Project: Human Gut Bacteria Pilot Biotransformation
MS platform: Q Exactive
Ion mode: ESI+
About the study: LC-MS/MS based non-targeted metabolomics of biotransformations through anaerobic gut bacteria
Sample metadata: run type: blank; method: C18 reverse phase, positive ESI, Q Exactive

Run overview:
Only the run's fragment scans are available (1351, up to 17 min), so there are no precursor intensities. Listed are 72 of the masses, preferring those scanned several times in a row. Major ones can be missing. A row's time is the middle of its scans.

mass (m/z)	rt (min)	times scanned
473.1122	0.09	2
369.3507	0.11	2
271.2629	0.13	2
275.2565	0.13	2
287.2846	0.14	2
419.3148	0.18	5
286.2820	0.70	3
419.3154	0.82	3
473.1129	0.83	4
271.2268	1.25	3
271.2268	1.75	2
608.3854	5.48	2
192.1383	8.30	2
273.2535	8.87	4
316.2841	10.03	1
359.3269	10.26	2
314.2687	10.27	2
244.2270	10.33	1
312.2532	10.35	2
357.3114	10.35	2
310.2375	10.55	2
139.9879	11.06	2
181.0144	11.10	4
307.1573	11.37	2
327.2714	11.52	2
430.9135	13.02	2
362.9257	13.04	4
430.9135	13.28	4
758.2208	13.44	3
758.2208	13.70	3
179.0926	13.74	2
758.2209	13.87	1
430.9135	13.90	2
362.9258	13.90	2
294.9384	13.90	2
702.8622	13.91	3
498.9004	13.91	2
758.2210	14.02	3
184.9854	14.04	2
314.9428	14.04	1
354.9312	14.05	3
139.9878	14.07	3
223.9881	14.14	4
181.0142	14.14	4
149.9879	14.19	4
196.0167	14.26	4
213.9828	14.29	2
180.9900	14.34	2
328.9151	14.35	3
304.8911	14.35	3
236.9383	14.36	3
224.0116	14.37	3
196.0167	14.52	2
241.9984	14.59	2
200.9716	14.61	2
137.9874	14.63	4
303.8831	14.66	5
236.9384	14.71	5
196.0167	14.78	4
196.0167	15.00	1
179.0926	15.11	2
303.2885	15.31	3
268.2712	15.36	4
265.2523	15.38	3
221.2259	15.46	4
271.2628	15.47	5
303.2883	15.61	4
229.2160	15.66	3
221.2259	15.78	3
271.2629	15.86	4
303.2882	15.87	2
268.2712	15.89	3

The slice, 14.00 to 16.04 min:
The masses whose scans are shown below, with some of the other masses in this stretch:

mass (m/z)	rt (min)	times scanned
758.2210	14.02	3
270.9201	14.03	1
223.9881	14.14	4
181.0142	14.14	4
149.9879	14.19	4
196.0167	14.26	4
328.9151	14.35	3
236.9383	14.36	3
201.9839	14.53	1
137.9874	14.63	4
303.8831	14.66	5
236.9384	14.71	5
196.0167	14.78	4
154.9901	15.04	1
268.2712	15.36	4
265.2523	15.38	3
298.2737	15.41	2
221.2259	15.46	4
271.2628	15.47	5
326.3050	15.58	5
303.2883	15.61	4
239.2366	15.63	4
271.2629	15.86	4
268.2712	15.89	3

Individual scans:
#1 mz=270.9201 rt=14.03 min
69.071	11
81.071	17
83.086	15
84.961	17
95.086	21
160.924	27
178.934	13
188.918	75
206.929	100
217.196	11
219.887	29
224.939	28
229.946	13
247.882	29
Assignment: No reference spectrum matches. No formula scored well. Low-mass fragments fit 69.071 C5H9+.

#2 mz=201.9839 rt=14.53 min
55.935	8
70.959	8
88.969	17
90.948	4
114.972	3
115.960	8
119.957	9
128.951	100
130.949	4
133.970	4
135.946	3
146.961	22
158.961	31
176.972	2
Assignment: Likely inorganic or metal-containing ion. Confidence 0.80.

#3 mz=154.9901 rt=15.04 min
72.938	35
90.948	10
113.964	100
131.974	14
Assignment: Likely inorganic or metal-containing ion. Confidence 0.80.

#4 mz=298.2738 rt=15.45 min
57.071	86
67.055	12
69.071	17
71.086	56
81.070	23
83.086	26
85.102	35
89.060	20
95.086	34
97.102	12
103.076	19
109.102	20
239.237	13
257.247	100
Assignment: The ion is C18H36NO2+. Confidence 1.00.
Annotated peaks:
- m/z 57.071 C4H9+
- m/z 67.055 C5H7+
- m/z 69.071 C5H9+
- m/z 71.086 C5H11+
- m/z 81.070 C6H9+
- m/z 83.086 C6H11+
- m/z 85.102 C6H13+
- m/z 95.086 C7H11+
- m/z 97.102 C7H13+
- m/z 103.076 C5H11O2+ (loss of C13H25N)
- m/z 109.102 C8H13+ (loss of C10H23NO2)
- m/z 239.237 C16H31O+ (loss of C2H5NO)
- m/z 257.247 C16H33O2+ (loss of C2H3N)

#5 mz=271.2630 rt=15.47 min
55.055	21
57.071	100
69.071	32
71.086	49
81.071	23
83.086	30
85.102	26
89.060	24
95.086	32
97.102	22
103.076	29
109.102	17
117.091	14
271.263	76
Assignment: C17H35O2+; most likely C17H34O2 as [M+H]+. No structure assigned. Confidence 0.97. Likely class: Fatty Acyls.
Annotated peaks:
- m/z 55.055 C4H7+
- m/z 57.071 C4H9+
- m/z 69.071 C5H9+
- m/z 71.086 C5H11+
- m/z 81.071 C6H9+
- m/z 83.086 C6H11+ (loss of C11H24O2)
- m/z 85.102 C6H13+ (loss of C11H22O2)
- m/z 95.086 C7H11+
- m/z 97.102 C7H13+ (loss of C10H22O2)
- m/z 103.076 C5H11O2+ (loss of C12H24)
- m/z 109.102 C8H13+
- m/z 117.091 C6H13O2+ (loss of C11H22)
- m/z 271.263 C17H35O2+ (precursor)
Candidates for C17H34O2 [M+H]+, with the chance of each:
- 0.28 Methyl hexadecanoate, CCCCCCCCCCCCCCCC(=O)OC
- 0.72 not listed

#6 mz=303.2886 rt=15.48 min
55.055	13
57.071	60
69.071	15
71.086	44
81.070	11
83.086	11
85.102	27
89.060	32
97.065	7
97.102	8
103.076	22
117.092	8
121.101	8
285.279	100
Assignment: Tentative composition C18H39O3+. Another ion of the same compound would help confirm this. Confidence 0.80.
Annotated peaks:
- m/z 55.055 C4H7+
- m/z 57.071 C4H9+
- m/z 69.071 C5H9+
- m/z 71.086 C5H11+
- m/z 81.070 C6H9+
- m/z 83.086 C6H11+
- m/z 85.102 C6H13+
- m/z 97.065 C6H9O+
- m/z 97.102 C7H13+
- m/z 103.076 C5H11O2+
- m/z 117.092 C6H13O2+ (loss of C12H26O)
- m/z 121.101 C9H13+
- m/z 285.279 C18H37O2+ (loss of H2O)

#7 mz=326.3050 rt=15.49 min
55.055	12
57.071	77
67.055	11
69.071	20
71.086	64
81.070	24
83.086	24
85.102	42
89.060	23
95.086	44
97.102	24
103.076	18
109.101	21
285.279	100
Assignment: The ion is C20H40NO2+. Confidence 0.99.
Annotated peaks:
- m/z 55.055 C4H7+
- m/z 57.071 C4H9+
- m/z 67.055 C5H7+
- m/z 69.071 C5H9+
- m/z 71.086 C5H11+
- m/z 81.070 C6H9+
- m/z 83.086 C6H11+
- m/z 85.102 C6H13+
- m/z 95.086 C7H11+
- m/z 97.102 C7H13+
- m/z 103.076 C5H11O2+
- m/z 109.101 C8H13+
- m/z 285.279 C18H37O2+ (loss of C2H3N)

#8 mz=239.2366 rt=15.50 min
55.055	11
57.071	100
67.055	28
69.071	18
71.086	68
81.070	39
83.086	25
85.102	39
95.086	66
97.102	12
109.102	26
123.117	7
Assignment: The ion is C16H31O+. Confidence 1.00. Likely class: Fatty Acyls.
Annotated peaks:
- m/z 55.055 C4H7+ (loss of C12H24O)
- m/z 57.071 C4H9+ (loss of C12H22O)
- m/z 67.055 C5H7+ (loss of C11H24O)
- m/z 69.071 C5H9+ (loss of C11H22O)
- m/z 71.086 C5H11+ (loss of C11H20O)
- m/z 81.070 C6H9+ (loss of C10H22O)
- m/z 83.086 C6H11+ (loss of C10H20O)
- m/z 85.102 C6H13+ (loss of C10H18O)
- m/z 95.086 C7H11+ (loss of C9H20O)
- m/z 97.102 C7H13+ (loss of C9H18O)
- m/z 109.102 C8H13+ (loss of C8H18O)
- m/z 123.117 C9H15+ (loss of C7H16O)

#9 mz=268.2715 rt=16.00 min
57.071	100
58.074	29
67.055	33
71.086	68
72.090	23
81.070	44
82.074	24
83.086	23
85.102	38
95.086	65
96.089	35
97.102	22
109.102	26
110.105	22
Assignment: Tentative composition C18H35O+. What was isolated is the M+1 isotope of that ion. Confidence 0.78.

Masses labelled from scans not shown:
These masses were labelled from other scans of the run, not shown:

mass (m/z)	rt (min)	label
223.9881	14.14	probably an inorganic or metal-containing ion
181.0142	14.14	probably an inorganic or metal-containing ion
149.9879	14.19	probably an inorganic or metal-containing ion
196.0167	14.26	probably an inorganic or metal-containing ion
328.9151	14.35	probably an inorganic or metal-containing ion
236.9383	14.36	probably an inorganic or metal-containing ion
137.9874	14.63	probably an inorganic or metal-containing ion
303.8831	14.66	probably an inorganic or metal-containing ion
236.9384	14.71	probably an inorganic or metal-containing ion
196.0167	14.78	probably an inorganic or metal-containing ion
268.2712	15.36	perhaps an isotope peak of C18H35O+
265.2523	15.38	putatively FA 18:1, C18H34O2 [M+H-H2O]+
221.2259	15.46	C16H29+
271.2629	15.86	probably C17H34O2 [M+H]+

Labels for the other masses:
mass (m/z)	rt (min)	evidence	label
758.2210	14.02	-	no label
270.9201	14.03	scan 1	no label
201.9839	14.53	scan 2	probably an inorganic or metal-containing ion
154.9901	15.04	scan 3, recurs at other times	probably an inorganic or metal-containing ion (perhaps background, or a peak's tail)
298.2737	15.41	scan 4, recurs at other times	C18H36NO2+ (perhaps background, or a peak's tail)
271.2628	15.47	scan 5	probably C17H34O2 [M+H]+
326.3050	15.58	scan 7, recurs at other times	C20H40NO2+ (perhaps background, or a peak's tail)
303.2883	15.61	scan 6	tentatively C18H39O3+
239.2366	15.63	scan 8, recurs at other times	C16H31O+ (perhaps background, or a peak's tail)
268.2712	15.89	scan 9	perhaps an isotope peak of C18H35O+